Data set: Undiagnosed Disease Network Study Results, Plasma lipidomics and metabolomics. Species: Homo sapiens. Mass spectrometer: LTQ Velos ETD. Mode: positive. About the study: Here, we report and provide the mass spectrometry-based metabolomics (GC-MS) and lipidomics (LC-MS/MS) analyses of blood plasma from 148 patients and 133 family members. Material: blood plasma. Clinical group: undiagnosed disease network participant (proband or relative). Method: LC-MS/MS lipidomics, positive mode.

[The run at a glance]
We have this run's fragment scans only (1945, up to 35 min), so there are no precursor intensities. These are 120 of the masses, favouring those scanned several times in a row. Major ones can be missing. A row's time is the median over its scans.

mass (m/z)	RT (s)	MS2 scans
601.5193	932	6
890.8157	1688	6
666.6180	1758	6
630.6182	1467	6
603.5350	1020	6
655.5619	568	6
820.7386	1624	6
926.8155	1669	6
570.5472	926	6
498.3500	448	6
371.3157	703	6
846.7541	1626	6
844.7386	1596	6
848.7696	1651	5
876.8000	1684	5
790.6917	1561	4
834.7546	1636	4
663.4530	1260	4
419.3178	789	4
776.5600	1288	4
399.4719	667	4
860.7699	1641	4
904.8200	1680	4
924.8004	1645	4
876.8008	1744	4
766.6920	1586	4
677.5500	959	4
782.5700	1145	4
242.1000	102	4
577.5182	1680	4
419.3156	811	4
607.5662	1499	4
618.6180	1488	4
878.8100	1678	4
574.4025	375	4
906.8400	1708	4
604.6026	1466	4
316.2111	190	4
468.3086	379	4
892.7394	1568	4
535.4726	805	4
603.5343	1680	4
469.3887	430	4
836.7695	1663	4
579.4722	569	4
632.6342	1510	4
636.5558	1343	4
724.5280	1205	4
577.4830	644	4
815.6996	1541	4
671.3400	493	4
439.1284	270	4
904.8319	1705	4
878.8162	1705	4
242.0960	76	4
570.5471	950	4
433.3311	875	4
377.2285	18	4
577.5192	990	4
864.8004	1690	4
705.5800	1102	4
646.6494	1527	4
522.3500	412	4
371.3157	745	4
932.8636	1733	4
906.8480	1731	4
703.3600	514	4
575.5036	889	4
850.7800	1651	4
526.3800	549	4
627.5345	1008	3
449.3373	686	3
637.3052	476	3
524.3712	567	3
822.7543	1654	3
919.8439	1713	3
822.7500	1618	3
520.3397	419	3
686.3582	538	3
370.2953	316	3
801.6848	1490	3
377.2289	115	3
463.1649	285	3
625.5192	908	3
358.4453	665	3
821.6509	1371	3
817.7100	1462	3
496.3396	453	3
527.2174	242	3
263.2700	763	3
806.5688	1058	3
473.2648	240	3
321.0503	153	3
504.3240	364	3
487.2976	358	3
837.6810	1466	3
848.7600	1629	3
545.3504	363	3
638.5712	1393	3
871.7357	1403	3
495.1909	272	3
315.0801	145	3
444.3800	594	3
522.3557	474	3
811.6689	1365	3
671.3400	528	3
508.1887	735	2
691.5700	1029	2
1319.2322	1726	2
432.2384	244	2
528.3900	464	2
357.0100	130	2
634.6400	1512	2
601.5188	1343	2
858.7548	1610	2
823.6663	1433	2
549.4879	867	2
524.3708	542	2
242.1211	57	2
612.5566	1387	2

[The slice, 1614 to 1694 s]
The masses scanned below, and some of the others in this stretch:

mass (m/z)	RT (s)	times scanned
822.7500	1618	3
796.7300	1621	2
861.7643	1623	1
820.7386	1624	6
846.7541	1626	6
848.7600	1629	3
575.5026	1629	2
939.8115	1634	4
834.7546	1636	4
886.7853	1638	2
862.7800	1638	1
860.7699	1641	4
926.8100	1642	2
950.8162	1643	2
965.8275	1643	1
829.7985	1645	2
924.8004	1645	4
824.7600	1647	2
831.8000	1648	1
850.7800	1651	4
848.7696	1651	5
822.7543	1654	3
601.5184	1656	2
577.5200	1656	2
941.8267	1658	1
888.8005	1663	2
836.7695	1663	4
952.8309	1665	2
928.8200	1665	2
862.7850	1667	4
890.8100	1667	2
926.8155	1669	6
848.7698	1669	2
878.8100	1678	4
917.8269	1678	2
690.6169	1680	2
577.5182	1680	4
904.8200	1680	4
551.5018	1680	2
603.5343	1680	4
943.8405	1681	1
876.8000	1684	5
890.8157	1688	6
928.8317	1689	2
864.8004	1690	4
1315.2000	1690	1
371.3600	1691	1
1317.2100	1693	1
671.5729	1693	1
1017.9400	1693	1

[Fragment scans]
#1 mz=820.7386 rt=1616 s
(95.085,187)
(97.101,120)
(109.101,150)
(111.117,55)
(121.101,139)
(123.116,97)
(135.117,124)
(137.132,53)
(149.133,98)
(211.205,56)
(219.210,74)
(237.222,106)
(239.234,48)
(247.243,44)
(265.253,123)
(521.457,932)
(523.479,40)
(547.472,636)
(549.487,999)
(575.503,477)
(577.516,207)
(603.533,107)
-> [M+NH4]+ of TG 48:2, C51H94O6 (rule-based lipid annotation). Sum composition; the individual chains are not resolved.
Assigned peaks:
  603.533: C39H71O4+
  575.503: C37H67O4+
  549.487: C35H65O4+
  547.472: C35H63O4+
  521.457: C33H61O4+
  265.253: C18H33O+
  247.243: C18H31+
  237.222: C16H29O+
  211.205: C14H27O+
  149.133: C11H17+
  137.132: C10H17+
  135.117: C10H15+
  123.116: C9H15+
  121.101: C9H13+
  111.117: C8H15+
  109.101: C8H13+
  97.101: C7H13+
  95.085: C7H11+

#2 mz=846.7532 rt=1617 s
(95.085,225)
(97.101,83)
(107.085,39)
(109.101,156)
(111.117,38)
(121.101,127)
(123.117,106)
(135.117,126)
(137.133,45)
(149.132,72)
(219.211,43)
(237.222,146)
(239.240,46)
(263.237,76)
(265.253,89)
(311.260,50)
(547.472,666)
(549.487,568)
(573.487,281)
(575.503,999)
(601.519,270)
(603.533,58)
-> [M+NH4]+ of TG 50:3, C53H96O6 (rule-based lipid annotation).
Assigned peaks:
  601.519: C39H69O4+
  575.503: C37H67O4+
  573.487: C37H65O4+
  549.487: C35H65O4+
  547.472: C35H63O4+
  265.253: C18H33O+
  263.237: C18H31O+
  237.222: C16H29O+
  219.211: C16H27+
  149.132: C11H17+
  137.133: C10H17+
  135.117: C10H15+
  123.117: C9H15+
  121.101: C9H13+
  109.101: C8H13+
  97.101: C7H13+
  95.085: C7H11+

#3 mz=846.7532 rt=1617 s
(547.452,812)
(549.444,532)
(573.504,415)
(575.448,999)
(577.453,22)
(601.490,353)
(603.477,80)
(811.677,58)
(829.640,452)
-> Tentative composition C53H100NO6+. Some main peaks are unassigned, so the spectrum may be mixed.

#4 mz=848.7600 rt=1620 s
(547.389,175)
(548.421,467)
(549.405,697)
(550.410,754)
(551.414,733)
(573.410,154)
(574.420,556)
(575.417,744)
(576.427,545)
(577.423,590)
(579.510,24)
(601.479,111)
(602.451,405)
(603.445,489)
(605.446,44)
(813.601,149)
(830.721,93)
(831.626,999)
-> Tentative composition C53H100NO6+. What was isolated is the M+2 isotope of that ion.

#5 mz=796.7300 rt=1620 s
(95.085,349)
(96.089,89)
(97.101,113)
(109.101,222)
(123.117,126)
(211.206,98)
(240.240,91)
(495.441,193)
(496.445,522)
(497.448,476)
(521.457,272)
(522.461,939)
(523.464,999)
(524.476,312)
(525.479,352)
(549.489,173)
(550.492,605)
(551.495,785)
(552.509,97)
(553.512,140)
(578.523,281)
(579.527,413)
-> Tentative composition C49H96NO6+. What was isolated is the M+2 isotope of that ion.

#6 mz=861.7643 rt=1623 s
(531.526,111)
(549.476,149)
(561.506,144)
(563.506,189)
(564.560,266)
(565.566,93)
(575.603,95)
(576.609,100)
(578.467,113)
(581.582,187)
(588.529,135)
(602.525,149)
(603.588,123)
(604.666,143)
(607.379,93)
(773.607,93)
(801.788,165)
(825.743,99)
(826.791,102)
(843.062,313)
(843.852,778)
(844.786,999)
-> Tentative composition C53H101N2O6+. Another ion of the same compound would help confirm this.

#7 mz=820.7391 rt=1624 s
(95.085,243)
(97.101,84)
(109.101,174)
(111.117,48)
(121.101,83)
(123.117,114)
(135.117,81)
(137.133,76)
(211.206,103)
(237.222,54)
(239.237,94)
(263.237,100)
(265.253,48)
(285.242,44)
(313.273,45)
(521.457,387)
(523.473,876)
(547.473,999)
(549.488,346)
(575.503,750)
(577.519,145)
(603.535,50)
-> [M+NH4]+ of TG 48:2, C51H94O6 (rule-based lipid annotation). Sum composition; the individual chains are not resolved.
Assigned peaks:
  603.535: C39H71O4+
  577.519: C37H69O4+
  575.503: C37H67O4+
  549.488: C35H65O4+
  547.473: C35H63O4+
  523.473: C33H63O4+
  521.457: C33H61O4+
  313.273: C19H37O3+
  285.242: C17H33O3+
  265.253: C18H33O+
  263.237: C18H31O+
  239.237: C16H31O+
  237.222: C16H29O+
  211.206: C14H27O+
  137.133: C10H17+
  135.117: C10H15+
  123.117: C9H15+
  121.101: C9H13+
  111.117: C8H15+
  109.101: C8H13+
  97.101: C7H13+
  95.085: C7H11+

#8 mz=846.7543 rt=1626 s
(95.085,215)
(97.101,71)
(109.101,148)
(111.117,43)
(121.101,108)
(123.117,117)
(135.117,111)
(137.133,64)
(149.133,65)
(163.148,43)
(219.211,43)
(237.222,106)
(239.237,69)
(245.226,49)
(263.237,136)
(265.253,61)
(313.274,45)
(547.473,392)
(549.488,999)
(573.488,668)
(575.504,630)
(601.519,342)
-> triacylglycerol; TG 50:3; C53H96O6; [M+NH4]+. Sum composition; the individual chains are not resolved.
Assigned peaks:
  601.519: C39H69O4+
  575.504: C37H67O4+
  573.488: C37H65O4+
  549.488: C35H65O4+
  547.473: C35H63O4+
  313.274: C19H37O3+
  265.253: C18H33O+
  263.237: C18H31O+
  245.226: C18H29+
  239.237: C16H31O+
  237.222: C16H29O+
  219.211: C16H27+
  163.148: C12H19+
  149.133: C11H17+
  137.133: C10H17+
  135.117: C10H15+
  123.117: C9H15+
  121.101: C9H13+
  111.117: C8H15+
  109.101: C8H13+
  97.101: C7H13+
  95.085: C7H11+

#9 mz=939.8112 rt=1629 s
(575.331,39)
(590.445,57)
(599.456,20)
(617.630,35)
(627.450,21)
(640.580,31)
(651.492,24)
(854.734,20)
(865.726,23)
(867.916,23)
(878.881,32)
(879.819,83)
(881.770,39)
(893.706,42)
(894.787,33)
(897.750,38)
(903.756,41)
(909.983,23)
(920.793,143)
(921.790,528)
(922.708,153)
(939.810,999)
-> Tentative composition C59H107N2O6+. Another ion of the same compound would help confirm this.

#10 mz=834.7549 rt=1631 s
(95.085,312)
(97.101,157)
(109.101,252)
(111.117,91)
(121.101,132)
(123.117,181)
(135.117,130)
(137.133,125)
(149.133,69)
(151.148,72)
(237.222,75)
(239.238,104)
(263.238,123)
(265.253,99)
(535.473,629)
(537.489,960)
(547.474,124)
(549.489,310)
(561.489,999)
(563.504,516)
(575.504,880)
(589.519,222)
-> Level 3: TG 49:2 | C52H96O6 | [M+NH4]+. Sum composition; the individual chains are not resolved.
Assigned peaks:
  589.519: C38H69O4+
  575.504: C37H67O4+
  563.504: C36H67O4+
  561.489: C36H65O4+
  549.489: C35H65O4+
  547.474: C35H63O4+
  537.489: C34H65O4+
  535.473: C34H63O4+
  265.253: C18H33O+
  263.238: C18H31O+
  239.238: C16H31O+
  237.222: C16H29O+
  151.148: C11H19+
  149.133: C11H17+
  137.133: C10H17+
  135.117: C10H15+
  123.117: C9H15+
  121.101: C9H13+
  111.117: C8H15+
  109.101: C8H13+
  97.101: C7H13+
  95.085: C7H11+

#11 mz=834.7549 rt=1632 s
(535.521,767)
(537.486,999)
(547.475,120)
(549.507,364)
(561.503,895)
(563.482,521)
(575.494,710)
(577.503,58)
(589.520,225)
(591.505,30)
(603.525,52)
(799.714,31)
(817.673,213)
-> Level 3: TG 49:2 | C52H96O6 | [M+NH4]+.
Assigned peaks:
  589.520: C38H69O4+
  537.486: C34H65O4+

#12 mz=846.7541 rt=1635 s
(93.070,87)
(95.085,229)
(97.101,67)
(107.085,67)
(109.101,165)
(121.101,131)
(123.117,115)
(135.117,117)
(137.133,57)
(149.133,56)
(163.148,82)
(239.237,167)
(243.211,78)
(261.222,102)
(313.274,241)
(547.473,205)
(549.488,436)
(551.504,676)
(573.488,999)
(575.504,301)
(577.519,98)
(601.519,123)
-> [M+NH4]+ of TG 50:3, C53H96O6 (rule-based lipid annotation). Sum composition; the individual chains are not resolved.
Assigned peaks:
  601.519: C39H69O4+
  577.519: C37H69O4+
  575.504: C37H67O4+
  573.488: C37H65O4+
  551.504: C35H67O4+
  549.488: C35H65O4+
  547.473: C35H63O4+
  313.274: C19H37O3+
  261.222: C18H29O+
  243.211: C18H27+
  239.237: C16H31O+
  163.148: C12H19+
  149.133: C11H17+
  137.133: C10H17+
  135.117: C10H15+
  123.117: C9H15+
  121.101: C9H13+
  109.101: C8H13+
  107.085: C8H11+
  97.101: C7H13+
  95.085: C7H11+
  93.070: C7H9+

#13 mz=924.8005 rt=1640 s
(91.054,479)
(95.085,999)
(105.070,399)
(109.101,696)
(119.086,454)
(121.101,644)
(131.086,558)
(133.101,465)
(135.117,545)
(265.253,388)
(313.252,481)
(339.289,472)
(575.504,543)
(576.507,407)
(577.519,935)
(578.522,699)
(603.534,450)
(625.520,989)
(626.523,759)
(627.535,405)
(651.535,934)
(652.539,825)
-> Lipid: TG 56:6 (C59H102O6, [M+NH4]+). Only the total of carbons and double bonds is known.
Assigned peaks:
  651.535: C43H71O4+
  627.535: C41H71O4+
  625.520: C41H69O4+
  603.534: C39H71O4+
  577.519: C37H69O4+
  575.504: C37H67O4+
  339.289: C21H39O3+
  313.252: C22H33O+
  265.253: C18H33O+
  135.117: C10H15+
  133.101: C10H13+
  131.086: C10H11+
  121.101: C9H13+
  119.086: C9H11+
  109.101: C8H13+
  105.070: C8H9+
  95.085: C7H11+
  91.054: C7H7+

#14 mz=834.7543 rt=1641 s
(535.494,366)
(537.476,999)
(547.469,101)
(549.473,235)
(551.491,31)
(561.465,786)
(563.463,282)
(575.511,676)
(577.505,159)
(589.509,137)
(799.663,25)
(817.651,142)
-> The ion is C52H100NO6+. Estimated probability 0.91.
Assigned peaks:
  589.509: C37H67NO4+•
  577.505: C36H67NO4+•
  549.473: C34H63NO4+•

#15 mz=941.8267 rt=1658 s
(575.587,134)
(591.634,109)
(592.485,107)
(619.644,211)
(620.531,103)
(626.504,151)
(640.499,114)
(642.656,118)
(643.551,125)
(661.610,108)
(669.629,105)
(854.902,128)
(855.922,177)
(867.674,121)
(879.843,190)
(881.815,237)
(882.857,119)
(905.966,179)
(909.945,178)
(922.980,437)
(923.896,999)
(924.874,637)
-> Tentative composition C59H109N2O6+. Another ion of the same compound would help confirm this.

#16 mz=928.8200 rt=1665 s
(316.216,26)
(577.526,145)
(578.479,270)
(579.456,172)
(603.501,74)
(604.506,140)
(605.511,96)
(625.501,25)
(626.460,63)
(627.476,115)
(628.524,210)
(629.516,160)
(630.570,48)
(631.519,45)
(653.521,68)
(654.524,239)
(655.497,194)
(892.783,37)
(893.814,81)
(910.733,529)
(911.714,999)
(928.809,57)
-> Tentative composition C59H108NO6+. What was isolated is the M+2 isotope of that ion.

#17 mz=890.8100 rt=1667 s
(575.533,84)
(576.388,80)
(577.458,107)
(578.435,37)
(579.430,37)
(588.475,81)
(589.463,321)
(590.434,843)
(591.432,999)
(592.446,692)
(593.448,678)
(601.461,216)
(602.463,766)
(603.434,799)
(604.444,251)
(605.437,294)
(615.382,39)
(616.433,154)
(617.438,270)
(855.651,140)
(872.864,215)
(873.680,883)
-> Tentative composition C56H106NO6+. What was isolated is the M+2 isotope of that ion.

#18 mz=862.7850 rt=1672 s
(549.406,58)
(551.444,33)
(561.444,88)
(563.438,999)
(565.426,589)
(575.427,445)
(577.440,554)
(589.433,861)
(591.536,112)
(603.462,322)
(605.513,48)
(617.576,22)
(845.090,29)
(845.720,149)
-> Tentative composition C54H104NO6+. This scan alone may not settle the call. Some main peaks are unassigned, so the spectrum may be mixed.

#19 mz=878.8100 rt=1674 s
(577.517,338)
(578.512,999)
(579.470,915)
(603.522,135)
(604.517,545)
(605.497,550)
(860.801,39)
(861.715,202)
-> Tentative composition C55H106NO6+. What was isolated is the M+2 isotope of that ion.

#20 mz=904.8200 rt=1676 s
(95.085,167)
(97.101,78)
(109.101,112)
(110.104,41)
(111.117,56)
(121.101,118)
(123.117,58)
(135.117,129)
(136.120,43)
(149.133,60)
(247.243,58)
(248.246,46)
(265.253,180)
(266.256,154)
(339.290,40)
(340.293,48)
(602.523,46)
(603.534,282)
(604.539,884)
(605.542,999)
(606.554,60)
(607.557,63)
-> Tentative composition C57H108NO6+. What was isolated is the M+2 isotope of that ion.

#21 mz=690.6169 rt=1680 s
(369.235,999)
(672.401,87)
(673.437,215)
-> Tentative composition C47H80NO2+. This scan alone may not settle the call. Some main peaks are unassigned, so the spectrum may be mixed.

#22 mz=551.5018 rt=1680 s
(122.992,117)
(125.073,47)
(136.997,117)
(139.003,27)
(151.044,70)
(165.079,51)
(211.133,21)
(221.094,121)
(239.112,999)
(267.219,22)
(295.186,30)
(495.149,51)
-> The ion is C35H67O4+. This scan alone may not settle the call. Some main peaks are unassigned, so the spectrum may be mixed.

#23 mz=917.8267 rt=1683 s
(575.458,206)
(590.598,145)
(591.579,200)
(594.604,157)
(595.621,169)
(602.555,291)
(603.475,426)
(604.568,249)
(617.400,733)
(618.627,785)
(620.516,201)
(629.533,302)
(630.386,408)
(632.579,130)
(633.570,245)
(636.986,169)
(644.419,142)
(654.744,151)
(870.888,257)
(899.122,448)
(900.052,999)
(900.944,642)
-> Tentative composition C57H109N2O6+. This scan alone may not settle the call.

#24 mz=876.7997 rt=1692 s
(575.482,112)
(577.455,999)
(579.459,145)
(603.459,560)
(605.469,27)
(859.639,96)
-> Tentative composition C55H106NO6+. This scan alone may not settle the call. Some main peaks are unassigned, so the spectrum may be mixed.

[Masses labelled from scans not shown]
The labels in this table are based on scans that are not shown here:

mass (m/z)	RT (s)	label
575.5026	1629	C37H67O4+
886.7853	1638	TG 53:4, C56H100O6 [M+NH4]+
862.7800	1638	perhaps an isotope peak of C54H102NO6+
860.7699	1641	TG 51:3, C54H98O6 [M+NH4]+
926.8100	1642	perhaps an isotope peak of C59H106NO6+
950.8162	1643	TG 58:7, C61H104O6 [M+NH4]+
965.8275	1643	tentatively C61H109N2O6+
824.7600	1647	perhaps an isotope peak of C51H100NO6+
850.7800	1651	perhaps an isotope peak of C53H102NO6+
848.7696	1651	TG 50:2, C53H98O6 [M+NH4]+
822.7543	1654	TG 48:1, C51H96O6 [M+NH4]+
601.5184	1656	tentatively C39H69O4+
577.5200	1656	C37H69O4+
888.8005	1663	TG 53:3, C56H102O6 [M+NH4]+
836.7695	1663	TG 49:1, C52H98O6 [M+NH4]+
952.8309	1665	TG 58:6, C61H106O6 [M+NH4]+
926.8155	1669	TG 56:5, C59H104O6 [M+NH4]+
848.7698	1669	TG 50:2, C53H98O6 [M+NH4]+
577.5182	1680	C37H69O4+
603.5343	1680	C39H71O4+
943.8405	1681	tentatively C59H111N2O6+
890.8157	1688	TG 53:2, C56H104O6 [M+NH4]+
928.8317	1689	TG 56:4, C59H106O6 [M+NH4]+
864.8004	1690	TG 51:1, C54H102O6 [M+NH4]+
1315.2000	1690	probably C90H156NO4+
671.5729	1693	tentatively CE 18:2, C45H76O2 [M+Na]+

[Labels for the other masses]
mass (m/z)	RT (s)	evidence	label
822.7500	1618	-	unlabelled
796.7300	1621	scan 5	perhaps an isotope peak of C49H96NO6+
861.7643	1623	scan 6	tentatively C53H101N2O6+
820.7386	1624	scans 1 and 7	TG 48:2, C51H94O6 [M+NH4]+
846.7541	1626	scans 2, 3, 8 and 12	TG 50:3, C53H96O6 [M+NH4]+
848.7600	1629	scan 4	perhaps an isotope peak of C53H100NO6+
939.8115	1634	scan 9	tentatively C59H107N2O6+
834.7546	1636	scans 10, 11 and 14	TG 49:2, C52H96O6 [M+NH4]+
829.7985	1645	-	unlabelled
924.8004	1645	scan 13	TG 56:6, C59H102O6 [M+NH4]+
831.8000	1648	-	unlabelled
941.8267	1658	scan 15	tentatively C59H109N2O6+
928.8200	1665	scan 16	perhaps an isotope peak of C59H108NO6+
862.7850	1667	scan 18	tentatively C54H104NO6+ (the spectrum may be mixed)
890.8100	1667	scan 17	perhaps an isotope peak of C56H106NO6+
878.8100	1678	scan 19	perhaps an isotope peak of C55H106NO6+
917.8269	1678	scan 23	tentatively C57H109N2O6+
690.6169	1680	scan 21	tentatively C47H80NO2+ (the spectrum may be mixed)
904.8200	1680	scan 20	perhaps an isotope peak of C57H108NO6+
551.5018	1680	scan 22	probably C35H67O4+ (the spectrum may be mixed)
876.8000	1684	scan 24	tentatively C55H106NO6+ (the spectrum may be mixed)
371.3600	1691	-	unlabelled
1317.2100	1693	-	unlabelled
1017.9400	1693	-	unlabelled